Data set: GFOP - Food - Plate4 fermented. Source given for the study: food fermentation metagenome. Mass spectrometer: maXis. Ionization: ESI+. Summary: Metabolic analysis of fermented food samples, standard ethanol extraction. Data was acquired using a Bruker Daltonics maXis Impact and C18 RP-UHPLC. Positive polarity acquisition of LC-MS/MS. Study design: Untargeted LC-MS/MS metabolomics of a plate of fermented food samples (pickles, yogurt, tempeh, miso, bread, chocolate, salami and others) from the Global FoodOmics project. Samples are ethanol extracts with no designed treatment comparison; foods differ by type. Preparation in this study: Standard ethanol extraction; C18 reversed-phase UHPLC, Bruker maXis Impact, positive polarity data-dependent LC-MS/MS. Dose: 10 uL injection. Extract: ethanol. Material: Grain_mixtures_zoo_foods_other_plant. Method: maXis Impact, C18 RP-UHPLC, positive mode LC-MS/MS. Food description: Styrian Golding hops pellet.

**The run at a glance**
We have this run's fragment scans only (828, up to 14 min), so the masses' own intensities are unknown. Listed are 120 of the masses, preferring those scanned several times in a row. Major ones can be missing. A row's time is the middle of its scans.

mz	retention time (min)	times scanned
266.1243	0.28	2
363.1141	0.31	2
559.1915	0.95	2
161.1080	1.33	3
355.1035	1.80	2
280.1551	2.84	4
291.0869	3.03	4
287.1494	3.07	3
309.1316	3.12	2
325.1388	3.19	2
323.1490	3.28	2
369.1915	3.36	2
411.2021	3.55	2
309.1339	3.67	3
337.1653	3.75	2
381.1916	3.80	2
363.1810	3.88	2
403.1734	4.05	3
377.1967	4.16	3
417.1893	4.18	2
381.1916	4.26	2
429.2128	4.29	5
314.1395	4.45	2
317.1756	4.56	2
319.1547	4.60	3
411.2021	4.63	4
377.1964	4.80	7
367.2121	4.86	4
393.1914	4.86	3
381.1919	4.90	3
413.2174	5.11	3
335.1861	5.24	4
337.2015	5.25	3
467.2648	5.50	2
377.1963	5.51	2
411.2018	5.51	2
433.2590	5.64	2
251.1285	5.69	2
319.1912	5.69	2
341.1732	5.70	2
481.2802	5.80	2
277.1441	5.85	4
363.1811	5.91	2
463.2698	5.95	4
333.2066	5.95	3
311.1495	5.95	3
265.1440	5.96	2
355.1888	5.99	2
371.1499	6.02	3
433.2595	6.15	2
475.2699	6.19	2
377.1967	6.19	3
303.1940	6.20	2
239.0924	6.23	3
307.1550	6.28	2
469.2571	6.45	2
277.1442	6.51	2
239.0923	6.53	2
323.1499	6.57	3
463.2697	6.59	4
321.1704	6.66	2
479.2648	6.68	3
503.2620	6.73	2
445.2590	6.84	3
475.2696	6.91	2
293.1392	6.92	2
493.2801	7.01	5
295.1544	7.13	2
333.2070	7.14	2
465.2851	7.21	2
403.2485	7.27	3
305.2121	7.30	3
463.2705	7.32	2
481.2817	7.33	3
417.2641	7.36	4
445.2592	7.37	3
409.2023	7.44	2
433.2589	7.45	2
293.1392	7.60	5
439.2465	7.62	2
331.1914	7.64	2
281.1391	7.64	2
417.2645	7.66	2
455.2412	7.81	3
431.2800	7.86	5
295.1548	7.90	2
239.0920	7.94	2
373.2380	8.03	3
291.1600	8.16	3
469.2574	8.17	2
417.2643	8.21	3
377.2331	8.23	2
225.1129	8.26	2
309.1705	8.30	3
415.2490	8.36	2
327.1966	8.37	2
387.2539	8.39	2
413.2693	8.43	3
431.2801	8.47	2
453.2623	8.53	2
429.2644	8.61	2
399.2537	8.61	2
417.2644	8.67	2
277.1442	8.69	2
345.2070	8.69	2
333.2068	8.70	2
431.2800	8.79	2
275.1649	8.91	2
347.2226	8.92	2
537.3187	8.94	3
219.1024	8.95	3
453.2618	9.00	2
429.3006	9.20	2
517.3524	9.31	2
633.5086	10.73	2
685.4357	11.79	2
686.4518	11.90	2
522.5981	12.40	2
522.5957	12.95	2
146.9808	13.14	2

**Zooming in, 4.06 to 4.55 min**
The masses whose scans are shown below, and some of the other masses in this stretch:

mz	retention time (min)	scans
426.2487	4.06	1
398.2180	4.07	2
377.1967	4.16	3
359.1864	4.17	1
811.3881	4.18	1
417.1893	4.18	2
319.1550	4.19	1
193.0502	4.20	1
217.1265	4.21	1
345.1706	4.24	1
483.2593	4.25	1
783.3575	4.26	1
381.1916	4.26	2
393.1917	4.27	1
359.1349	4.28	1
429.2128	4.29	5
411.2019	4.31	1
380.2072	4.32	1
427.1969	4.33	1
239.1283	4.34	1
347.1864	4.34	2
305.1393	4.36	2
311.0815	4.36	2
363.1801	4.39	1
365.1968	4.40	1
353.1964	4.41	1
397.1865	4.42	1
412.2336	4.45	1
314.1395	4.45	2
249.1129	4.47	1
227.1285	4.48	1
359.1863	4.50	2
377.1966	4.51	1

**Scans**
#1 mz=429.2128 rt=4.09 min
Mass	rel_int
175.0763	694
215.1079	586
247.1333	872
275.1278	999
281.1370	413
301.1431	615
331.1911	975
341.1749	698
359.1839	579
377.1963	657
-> Tentative composition C21H33O9+. This scan alone may not settle the call.

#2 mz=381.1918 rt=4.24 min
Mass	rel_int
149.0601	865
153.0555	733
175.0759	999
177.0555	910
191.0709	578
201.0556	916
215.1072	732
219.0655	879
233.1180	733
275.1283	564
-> Likely formula C20H28O7 ([M+H]+, ion C20H29O7+).
Structure candidates for C20H28O7 [M+H]+, most likely first:
  CC(C)=CCC1(O)C(=O)C(C(=O)C(C)C)=C(O)C1(O)C(=O)C=CC(C)(C)O (0.09)
  CC(C)=CC1C(=O)C2(O)C(O)=C(C(=O)C(C)C)C(=O)C2(O)CC1C(C)(C)O (0.04)
  CC(C)=CC1OC(C)(C)C2CC3(O)C(=O)C(C(=O)C(C)C)=C(O)C3(O)C12O (0.03)
  not listed (0.84)
Peaks:
  m/z 149.0601 C9H9O2+
  m/z 153.0555 C8H9O3+
  m/z 175.0759 C11H11O2+
  m/z 177.0555 C10H9O3+
  m/z 191.0709 C11H11O3+
  m/z 201.0556 C12H9O3+
  m/z 215.1072 C14H15O2+
  m/z 219.0655 C12H11O4+
  m/z 233.1180 C14H17O3+
  m/z 275.1283 C16H19O4+

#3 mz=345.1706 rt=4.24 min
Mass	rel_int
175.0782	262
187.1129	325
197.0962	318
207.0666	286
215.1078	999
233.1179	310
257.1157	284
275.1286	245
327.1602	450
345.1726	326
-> Appears at about the same time as scan 2, and together they fit one molecule, C20H28O7, as [M+H]+ there and [M+H-2H2O]+ here. That would make the ion C20H25O5+.
Peaks:
  m/z 187.1129 C13H15O+
  m/z 197.0962 C14H13O+
  m/z 207.0666 C11H11O4+
  m/z 215.1078 C14H15O2+
  m/z 233.1179 C14H17O3+
  m/z 275.1286 C16H19O4+ (loss of C4H6O)
  m/z 327.1602 C20H23O4+ (loss of H2O)
  m/z 345.1726 C20H25O5+ (precursor)

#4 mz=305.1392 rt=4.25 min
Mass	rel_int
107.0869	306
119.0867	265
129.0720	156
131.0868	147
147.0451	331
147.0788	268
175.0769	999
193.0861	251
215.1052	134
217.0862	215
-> Composition C17H21O5+; not identified further.
Peaks:
  m/z 107.0869 C8H11+
  m/z 119.0867 C9H11+
  m/z 131.0868 C10H11+
  m/z 147.0451 C9H7O2+
  m/z 175.0769 C11H11O2+
  m/z 193.0861 C11H13O3+
  m/z 217.0862 C13H13O3+ (loss of C4H8O2)

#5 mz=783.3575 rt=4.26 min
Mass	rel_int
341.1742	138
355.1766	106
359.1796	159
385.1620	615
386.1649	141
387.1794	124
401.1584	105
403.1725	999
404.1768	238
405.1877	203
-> Comes out with scan 2, and together they fit one molecule, C20H28O7, as [M+H]+ there and [2M+Na]+ here. That would make the ion C40H56NaO14+.
Peaks:
  m/z 341.1742 C19H26NaO4+
  m/z 355.1766 C18H27O7+
  m/z 385.1620 C29H21O+
  m/z 387.1794 C20H28NaO6+
  m/z 401.1584 C20H26NaO7+
  m/z 403.1725 C29H23O2+
  m/z 405.1877 C29H25O2+

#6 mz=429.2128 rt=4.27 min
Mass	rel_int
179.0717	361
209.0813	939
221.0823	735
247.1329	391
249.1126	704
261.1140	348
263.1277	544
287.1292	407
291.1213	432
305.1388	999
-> Likely formula C21H32O9 ([M+H]+, ion C21H33O9+).
Peaks:
  m/z 179.0717 C10H11O3+
  m/z 209.0813 C11H13O4+
  m/z 221.0823 C12H13O4+
  m/z 247.1329 C15H19O3+
  m/z 249.1126 C14H17O4+
  m/z 263.1277 C15H19O4+

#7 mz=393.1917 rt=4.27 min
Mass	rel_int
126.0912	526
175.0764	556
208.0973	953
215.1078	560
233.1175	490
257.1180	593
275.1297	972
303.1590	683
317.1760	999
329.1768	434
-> Likely formula C21H28O7 ([M+H]+, ion C21H29O7+).
Structure candidates for C21H28O7 [M+H]+, most likely first:
  Vernolide-A, CC=C(C)C(=O)OC1CC(C)C2(OC)CCC(C)(C=C3OC(=O)C(CO)=C31)O2 (0.07)
  C=C1CC(OC(=O)C(C)=CC)C2C(=C)C(=O)OC2C2OC(O)(C1)CC2(C)OC (0.04)
  C=C1CC(OC(=O)C(C)=CC)C2C(=C)C(=O)OC2C2OC(OC)(C1)CC2(C)O (0.03)
  not listed (0.86)
Peaks:
  m/z 175.0764 C11H11O2+
  m/z 215.1078 C14H15O2+
  m/z 233.1175 C14H17O3+
  m/z 257.1180 C16H17O3+
  m/z 275.1297 C16H19O4+
  m/z 303.1590 C18H23O4+ (loss of C3H6O3)
  m/z 317.1760 C19H25O4+ (loss of C2H4O3)
  m/z 329.1768 C20H25O4+ (loss of CH2O2 + H2O)

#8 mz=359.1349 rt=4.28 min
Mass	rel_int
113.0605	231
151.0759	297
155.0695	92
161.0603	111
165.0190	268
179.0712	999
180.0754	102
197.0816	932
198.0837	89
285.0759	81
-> Likely formula C16H22O9 ([M+H]+, ion C16H23O9+).
Peaks:
  m/z 113.0605 C6H9O2+
  m/z 151.0759 C9H11O2+
  m/z 161.0603 C10H9O2+
  m/z 165.0190 C8H5O4+
  m/z 179.0712 C10H11O3+
  m/z 197.0816 C10H13O4+

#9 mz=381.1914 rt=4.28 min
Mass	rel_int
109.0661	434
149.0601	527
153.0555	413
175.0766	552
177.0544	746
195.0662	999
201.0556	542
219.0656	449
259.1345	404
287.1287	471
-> Tentative composition C20H29O7+.
Peaks:
  m/z 109.0661 C7H9O+
  m/z 149.0601 C9H9O2+
  m/z 153.0555 C8H9O3+
  m/z 175.0766 C11H11O2+
  m/z 195.0662 C10H11O4+
  m/z 201.0556 C12H9O3+
  m/z 219.0656 C12H11O4+
  m/z 259.1345 C16H19O3+
  m/z 287.1287 C17H19O4+

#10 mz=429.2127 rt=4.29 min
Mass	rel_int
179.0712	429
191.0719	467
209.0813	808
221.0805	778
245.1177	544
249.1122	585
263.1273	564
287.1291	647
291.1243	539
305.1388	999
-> Likely formula C21H32O9 ([M+H]+, ion C21H33O9+).
Peaks:
  m/z 179.0712 C10H11O3+
  m/z 191.0719 C11H11O3+
  m/z 209.0813 C11H13O4+
  m/z 249.1122 C14H17O4+

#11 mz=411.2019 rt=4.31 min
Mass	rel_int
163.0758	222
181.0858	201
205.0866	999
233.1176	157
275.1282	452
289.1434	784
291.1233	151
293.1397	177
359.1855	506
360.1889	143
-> Tentative composition C21H31O8+.
Peaks:
  m/z 163.0758 C10H11O2+
  m/z 205.0866 C12H13O3+
  m/z 233.1176 C14H17O3+
  m/z 275.1282 C16H19O4+
  m/z 289.1434 C17H21O4+
  m/z 291.1233 C16H19O5+
  m/z 293.1397 C16H21O5+

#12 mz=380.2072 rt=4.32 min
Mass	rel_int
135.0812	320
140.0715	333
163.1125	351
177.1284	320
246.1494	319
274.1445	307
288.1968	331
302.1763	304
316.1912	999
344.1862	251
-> Likely formula C20H29NO6 ([M+H]+, ion C20H30NO6+).
Peaks:
  m/z 135.0812 C9H11O+
  m/z 140.0715 C7H10NO2+
  m/z 163.1125 C11H15O+
  m/z 177.1284 C12H17O+
  m/z 246.1494 C15H20NO2+
  m/z 274.1445 C16H20NO3+
  m/z 288.1968 C18H26NO2+ (loss of C2H4O4)
  m/z 302.1763 C18H24NO3+ (loss of C2H6O3)
  m/z 316.1912 C19H26NO3+ (loss of CH2O2 + H2O)
  m/z 344.1862 C20H26NO4+ (loss of 2 H2O)

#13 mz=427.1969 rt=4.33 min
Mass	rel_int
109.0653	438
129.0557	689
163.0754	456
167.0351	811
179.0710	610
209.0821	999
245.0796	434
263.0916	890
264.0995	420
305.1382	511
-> Tentative composition C21H31O9+.
Peaks:
  m/z 109.0653 C7H9O+
  m/z 129.0557 C6H9O3+
  m/z 163.0754 C10H11O2+
  m/z 167.0351 C8H7O4+
  m/z 179.0710 C10H11O3+
  m/z 209.0821 C11H13O4+
  m/z 263.0916 C14H15O5+
  m/z 264.0995 C14H16O5+•

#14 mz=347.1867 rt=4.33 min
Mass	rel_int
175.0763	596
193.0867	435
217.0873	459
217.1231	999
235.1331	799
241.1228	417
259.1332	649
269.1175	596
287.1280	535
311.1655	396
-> Composition C20H27O5+; not identified further.
Peaks:
  m/z 175.0763 C11H11O2+
  m/z 193.0867 C11H13O3+
  m/z 217.0873 C13H13O3+
  m/z 217.1231 C14H17O2+
  m/z 235.1331 C14H19O3+
  m/z 241.1228 C16H17O2+
  m/z 259.1332 C16H19O3+ (loss of C4H8O2)
  m/z 269.1175 C17H17O3+
  m/z 287.1280 C17H19O4+ (loss of C3H8O)
  m/z 311.1655 C20H23O3+ (loss of 2 H2O)

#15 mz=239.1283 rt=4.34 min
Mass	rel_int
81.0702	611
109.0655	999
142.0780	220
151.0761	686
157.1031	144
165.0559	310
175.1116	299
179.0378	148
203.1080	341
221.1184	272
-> Composition C13H19O4+; not identified further.
Peaks:
  m/z 81.0702 C6H9+
  m/z 109.0655 C7H9O+
  m/z 142.0780 C11H10+•
  m/z 151.0761 C9H11O2+ (loss of C4H8O2)
  m/z 165.0559 C9H9O3+ (loss of C4H10O)
  m/z 203.1080 C13H15O2+ (loss of 2 H2O)
  m/z 221.1184 C13H17O3+ (loss of H2O)

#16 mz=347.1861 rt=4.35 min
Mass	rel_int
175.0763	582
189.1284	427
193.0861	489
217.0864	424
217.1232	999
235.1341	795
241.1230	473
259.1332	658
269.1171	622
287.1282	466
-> Composition C20H27O5+; not identified further.
Peaks:
  m/z 175.0763 C11H11O2+
  m/z 189.1284 C13H17O+
  m/z 193.0861 C11H13O3+
  m/z 217.0864 C13H13O3+
  m/z 217.1232 C14H17O2+
  m/z 235.1341 C14H19O3+
  m/z 241.1230 C16H17O2+
  m/z 259.1332 C16H19O3+ (loss of C4H8O2)
  m/z 287.1282 C17H19O4+ (loss of C3H8O)

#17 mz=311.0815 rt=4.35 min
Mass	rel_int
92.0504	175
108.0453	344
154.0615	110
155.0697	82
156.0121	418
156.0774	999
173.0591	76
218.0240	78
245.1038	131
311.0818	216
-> Likely Sulfadimethoxine, COc1cc(NS(=O)(=O)c2ccc(N)cc2)nc(OC)n1 (C12H14N4O4S, [M+H]+).
Structure candidates for C12H14N4O4S [M+H]+, most likely first:
  Sulfadimethoxine, COc1cc(NS(=O)(=O)c2ccc(N)cc2)nc(OC)n1 (0.79)
  sulphamoprine, COc1cc(OC)nc(NS(=O)(=O)c2ccc(N)cc2)n1 (0.09)
  Sulfadoxine, COc1ncnc(NS(=O)(=O)c2ccc(N)cc2)c1OC (0.05)
  not listed (0.07)
Peaks:
  m/z 92.0504 C6H6N+ from *c1ccc(N)cc1
  m/z 108.0453 C6H6NO+
  m/z 154.0615 C6H8N3O2+ from *Nc1cc(OC)nc(OC)n1
  m/z 156.0121 C6H6NO2S+ from *S(=O)(=O)c1ccc(N)cc1
  m/z 156.0774 C6H10N3O2+ from *Nc1cc(OC)nc(OC)n1
  m/z 218.0240 C6H8N3O4S+ from *S(=O)(=O)Nc1cc(OC)nc(OC)n1
  m/z 245.1038 C12H13N4O2+ (loss of H2O2S)
  m/z 311.0818 C12H15N4O4S+ (precursor)

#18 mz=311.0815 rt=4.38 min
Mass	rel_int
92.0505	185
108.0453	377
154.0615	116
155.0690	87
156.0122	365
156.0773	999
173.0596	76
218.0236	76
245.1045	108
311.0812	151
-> Likely Sulfadimethoxine, COc1cc(NS(=O)(=O)c2ccc(N)cc2)nc(OC)n1 (C12H14N4O4S, [M+H]+).
Structure candidates for C12H14N4O4S [M+H]+, most likely first:
  Sulfadimethoxine, COc1cc(NS(=O)(=O)c2ccc(N)cc2)nc(OC)n1 (0.79)
  sulphamoprine, COc1cc(OC)nc(NS(=O)(=O)c2ccc(N)cc2)n1 (0.09)
  Sulfadoxine, COc1ncnc(NS(=O)(=O)c2ccc(N)cc2)c1OC (0.05)
  not listed (0.07)
Peaks:
  m/z 92.0505 C6H6N+ from *c1ccc(N)cc1
  m/z 108.0453 C6H6NO+
  m/z 154.0615 C6H8N3O2+ from *Nc1cc(OC)nc(OC)n1
  m/z 156.0122 C6H6NO2S+ from *S(=O)(=O)c1ccc(N)cc1
  m/z 156.0773 C6H10N3O2+ from *Nc1cc(OC)nc(OC)n1
  m/z 218.0236 C6H8N3O4S+ from *S(=O)(=O)Nc1cc(OC)nc(OC)n1
  m/z 245.1045 C12H13N4O2+ (loss of H2O2S)
  m/z 311.0812 C12H15N4O4S+ (precursor)

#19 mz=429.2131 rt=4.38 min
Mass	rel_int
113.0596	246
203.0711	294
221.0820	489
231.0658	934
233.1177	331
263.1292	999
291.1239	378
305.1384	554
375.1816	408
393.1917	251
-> Tentative composition C21H33O9+.
Peaks:
  m/z 113.0596 C6H9O2+
  m/z 203.0711 C12H11O3+
  m/z 221.0820 C12H13O4+
  m/z 231.0658 C13H11O4+
  m/z 233.1177 C14H17O3+
  m/z 263.1292 C15H19O4+
  m/z 375.1816 C21H27O6+ (loss of 3 H2O)
  m/z 393.1917 C21H29O7+ (loss of 2 H2O)

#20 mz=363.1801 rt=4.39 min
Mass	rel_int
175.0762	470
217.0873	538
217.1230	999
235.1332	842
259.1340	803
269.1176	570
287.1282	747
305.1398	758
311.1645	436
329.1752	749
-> Likely formula C20H26O6 ([M+H]+, ion C20H27O6+).
Peaks:
  m/z 175.0762 C11H11O2+
  m/z 217.0873 C13H13O3+
  m/z 217.1230 C14H17O2+
  m/z 235.1332 C14H19O3+
  m/z 259.1340 C16H19O3+
  m/z 269.1176 C17H17O3+
  m/z 287.1282 C17H19O4+ (loss of C3H8O2)
  m/z 305.1398 C17H21O5+ (loss of C3H6O)

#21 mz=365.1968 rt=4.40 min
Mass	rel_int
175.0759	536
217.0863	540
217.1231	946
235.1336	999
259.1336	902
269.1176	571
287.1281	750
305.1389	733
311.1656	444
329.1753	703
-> Likely formula C20H28O6 ([M+H]+, ion C20H29O6+).
Structure candidates for C20H28O6 [M+H]+, most likely first:
  CC(C)C(=O)C1=C(O)C2(O)C(=O)CC3C(C)(C)C(C(C)(C)O)CC32C1=O (0.19)
  not listed (0.81)
Peaks:
  m/z 175.0759 C11H11O2+
  m/z 217.0863 C13H13O3+
  m/z 217.1231 C14H17O2+
  m/z 235.1336 C14H19O3+
  m/z 259.1336 C16H19O3+
  m/z 269.1176 C17H17O3+
  m/z 287.1281 C17H19O4+
  m/z 305.1389 C17H21O5+ (loss of C3H8O)
  m/z 311.1656 C20H23O3+ (loss of 3 H2O)
  m/z 329.1753 C20H25O4+ (loss of 2 H2O)

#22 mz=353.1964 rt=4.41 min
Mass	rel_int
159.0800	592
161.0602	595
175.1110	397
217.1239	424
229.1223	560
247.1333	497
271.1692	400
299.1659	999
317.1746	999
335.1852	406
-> Likely formula C19H28O6 ([M+H]+, ion C19H29O6+).
Structure candidates for C19H28O6 [M+H]+, most likely first:
  CC(O)CC=CC=CC1=C(CO)C2OC(C(C)(C)O)CC2(O)CC1=O (0.17)
  CCCC(O)CC=CC1=C(CO)C2OC(C)(C)C(O)CC23OC3C1=O (in silico) (0.11)
  CCCC1OC1C=CC1=C(CO)C2OC(C(C)(C)O)CC2(O)CC1=O (in silico) (0.03)
  not listed (0.69)
Peaks:
  m/z 161.0602 C10H9O2+
  m/z 217.1239 C14H17O2+
  m/z 247.1333 C15H19O3+
  m/z 271.1692 C18H23O2+
  m/z 299.1659 C19H23O3+ (loss of 3 H2O)
  m/z 335.1852 C19H27O5+ (loss of H2O)

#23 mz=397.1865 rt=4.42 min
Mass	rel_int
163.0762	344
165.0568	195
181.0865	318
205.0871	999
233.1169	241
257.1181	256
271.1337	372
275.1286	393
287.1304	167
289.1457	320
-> Tentative composition C20H29O8+.
Peaks:
  m/z 163.0762 C10H11O2+
  m/z 181.0865 C10H13O3+
  m/z 205.0871 C12H13O3+
  m/z 271.1337 C17H19O3+
  m/z 275.1286 C16H19O4+
  m/z 287.1304 C17H19O4+
  m/z 289.1457 C17H21O4+

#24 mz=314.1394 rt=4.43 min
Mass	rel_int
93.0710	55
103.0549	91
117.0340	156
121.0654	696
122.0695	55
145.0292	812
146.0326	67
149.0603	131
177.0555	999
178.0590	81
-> Level 2: feruloyltyramine | C18H19NO4 | [M+H]+ | COc1cc(C=CC(=O)NCCc2ccc(O)cc2)ccc1O.
Peaks:
  m/z 93.0710 C7H9+
  m/z 103.0549 C8H7+
  m/z 117.0340 C8H5O+
  m/z 121.0654 C8H9O+ from *CCc1ccc(O)cc1
  m/z 145.0292 C9H5O2+
  m/z 149.0603 C9H9O2+ from *C=Cc1ccc(O)c(OC)c1
  m/z 177.0555 C10H9O3+ feruloyl acylium

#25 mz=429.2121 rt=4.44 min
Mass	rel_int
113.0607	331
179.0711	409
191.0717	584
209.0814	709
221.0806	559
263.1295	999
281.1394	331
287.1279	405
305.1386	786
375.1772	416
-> Tentative composition C21H33O9+. This scan alone may not settle the call.

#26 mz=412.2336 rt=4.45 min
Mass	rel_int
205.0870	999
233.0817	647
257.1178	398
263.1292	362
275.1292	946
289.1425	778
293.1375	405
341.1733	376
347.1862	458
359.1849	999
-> Likely formula C21H30O7 ([M+NH4]+, ion C21H34NO7+).

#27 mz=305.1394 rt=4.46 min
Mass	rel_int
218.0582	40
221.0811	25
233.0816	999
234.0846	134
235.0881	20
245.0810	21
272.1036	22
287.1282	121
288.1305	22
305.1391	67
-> Composition C17H21O5+; not identified further.
Peaks:
  m/z 233.0816 C13H13O4+ (loss of C4H8O)
  m/z 287.1282 C17H19O4+ (loss of H2O)
  m/z 305.1391 C17H21O5+ (precursor)

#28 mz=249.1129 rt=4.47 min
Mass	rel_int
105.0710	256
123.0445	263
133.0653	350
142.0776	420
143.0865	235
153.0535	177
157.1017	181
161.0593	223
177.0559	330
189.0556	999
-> Composition C14H17O4+; not identified further.
Peaks:
  m/z 105.0710 C8H9+
  m/z 123.0445 C7H7O2+
  m/z 133.0653 C9H9O+
  m/z 142.0776 C11H10+•
  m/z 143.0865 C11H11+
  m/z 157.1017 C12H13+ (loss of C2H4O4)
  m/z 177.0559 C10H9O3+ (loss of C4H8O)
  m/z 189.0556 C11H9O3+ (loss of C3H8O)

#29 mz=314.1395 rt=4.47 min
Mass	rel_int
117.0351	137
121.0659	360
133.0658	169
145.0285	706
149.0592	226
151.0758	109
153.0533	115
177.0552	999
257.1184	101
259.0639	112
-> Composition C18H20NO4+; not identified further.
Peaks:
  m/z 121.0659 C8H9O+
  m/z 133.0658 C9H9O+
  m/z 145.0285 C9H5O2+
  m/z 151.0758 C9H11O2+
  m/z 177.0552 C10H9O3+
  m/z 257.1184 C16H17O3+ (loss of C2H3NO)

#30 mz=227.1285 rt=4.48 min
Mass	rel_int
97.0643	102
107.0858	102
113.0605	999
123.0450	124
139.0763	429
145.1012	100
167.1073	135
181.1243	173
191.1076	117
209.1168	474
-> Likely formula C12H18O4 ([M+H]+, ion C12H19O4+).
Peaks:
  m/z 107.0858 C8H11+
  m/z 113.0605 C6H9O2+
  m/z 123.0450 C7H7O2+
  m/z 139.0763 C8H11O2+ (loss of C4H8O2)
  m/z 145.1012 C11H13+
  m/z 167.1073 C10H15O2+ (loss of C2H4O2)
  m/z 191.1076 C12H15O2+ (loss of 2 H2O)

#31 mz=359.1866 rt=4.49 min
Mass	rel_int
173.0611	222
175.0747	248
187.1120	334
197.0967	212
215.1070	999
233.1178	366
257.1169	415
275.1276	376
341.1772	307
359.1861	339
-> Appears at about the same time as scan 26, and together they fit one molecule, C21H30O7, as [M+NH4]+ there and [M+H-2H2O]+ here. So this ion is probably C21H27O5+.
Peaks:
  m/z 173.0611 C11H9O2+
  m/z 187.1120 C13H15O+
  m/z 197.0967 C14H13O+
  m/z 215.1070 C14H15O2+
  m/z 233.1178 C14H17O3+
  m/z 341.1772 C21H25O4+ (loss of H2O)
  m/z 359.1861 C21H27O5+ (precursor)

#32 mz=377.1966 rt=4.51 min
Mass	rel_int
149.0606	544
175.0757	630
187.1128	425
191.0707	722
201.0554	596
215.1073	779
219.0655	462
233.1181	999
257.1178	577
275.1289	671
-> Comes out with scan 26, and together they fit one molecule, C21H30O7, as [M+NH4]+ there and [M+H-H2O]+ here. The ion is then C21H29O6+.
Peaks:
  m/z 149.0606 C9H9O2+
  m/z 175.0757 C11H11O2+
  m/z 187.1128 C13H15O+
  m/z 191.0707 C11H11O3+
  m/z 201.0554 C12H9O3+
  m/z 215.1073 C14H15O2+
  m/z 219.0655 C12H11O4+
  m/z 233.1181 C14H17O3+
  m/z 257.1178 C16H17O3+
  m/z 275.1289 C16H19O4+

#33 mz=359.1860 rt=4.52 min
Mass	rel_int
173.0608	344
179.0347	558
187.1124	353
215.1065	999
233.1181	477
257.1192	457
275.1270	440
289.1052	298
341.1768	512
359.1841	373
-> Appears at about the same time as scan 26, and the two masses fit one molecule, C21H30O7, as [M+NH4]+ there and [M+H-2H2O]+ here. The ion is then C21H27O5+.

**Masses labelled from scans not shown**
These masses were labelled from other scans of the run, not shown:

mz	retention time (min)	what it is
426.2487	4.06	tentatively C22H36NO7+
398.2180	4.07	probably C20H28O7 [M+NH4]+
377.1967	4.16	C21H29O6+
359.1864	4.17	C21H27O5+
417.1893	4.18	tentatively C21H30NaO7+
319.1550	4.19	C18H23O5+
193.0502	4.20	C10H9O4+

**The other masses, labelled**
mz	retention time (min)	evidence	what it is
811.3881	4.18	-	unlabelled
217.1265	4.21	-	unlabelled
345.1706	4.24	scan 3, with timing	probably [M+H-2H2O]+ of the molecule that gives 381.1916 (C20H28O7)
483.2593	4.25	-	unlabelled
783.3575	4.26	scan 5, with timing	probably [2M+Na]+ of the molecule that gives 381.1916 (C20H28O7)
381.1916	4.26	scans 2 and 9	probably C20H28O7 [M+H]+
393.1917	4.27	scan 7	probably C21H28O7 [M+H]+
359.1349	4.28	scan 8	probably C16H22O9 [M+H]+
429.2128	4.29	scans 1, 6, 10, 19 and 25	probably C21H32O9 [M+H]+
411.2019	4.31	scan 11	tentatively C21H31O8+
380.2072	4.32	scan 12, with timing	probably [M+NH4]+ of the molecule that gives 363.1801 (C20H26O6)
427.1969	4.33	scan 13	tentatively C21H31O9+
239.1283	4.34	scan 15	C13H19O4+
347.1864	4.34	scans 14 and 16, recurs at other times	C20H27O5+ (perhaps background, or a peak's tail)
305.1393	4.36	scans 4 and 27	C17H21O5+
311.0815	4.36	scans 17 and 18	likely Sulfadimethoxine, C12H14N4O4S [M+H]+, often an added standard
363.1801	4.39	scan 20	probably C20H26O6 [M+H]+
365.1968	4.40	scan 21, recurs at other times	probably C20H28O6 [M+H]+ (perhaps background, or a peak's tail)
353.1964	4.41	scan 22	probably C19H28O6 [M+H]+
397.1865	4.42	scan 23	tentatively C20H29O8+
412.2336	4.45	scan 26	probably C21H30O7 [M+NH4]+
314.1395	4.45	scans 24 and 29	putatively feruloyltyramine, C18H19NO4 [M+H]+
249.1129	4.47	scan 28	C14H17O4+
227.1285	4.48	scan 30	probably C12H18O4 [M+H]+
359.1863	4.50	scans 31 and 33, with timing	probably [M+H-2H2O]+ of the molecule that gives 412.2336 (C21H30O7)
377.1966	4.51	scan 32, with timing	probably [M+H-H2O]+ of the molecule that gives 412.2336 (C21H30O7)

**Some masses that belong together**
- At 4.26 min, 3 masses probably come from one molecule, C20H28O7: 381.1916 [M+H]+, 345.1706 [M+H-2H2O]+ and 783.3575 [2M+Na]+.
- At 4.39 min, 2 masses probably come from one molecule, C20H26O6: 363.1801 [M+H]+ and 380.2072 [M+NH4]+.
- At 4.45 min, 3 masses probably come from one molecule, C21H30O7: 412.2336 [M+NH4]+, 377.1966 [M+H-H2O]+ and 359.1863 [M+H-2H2O]+.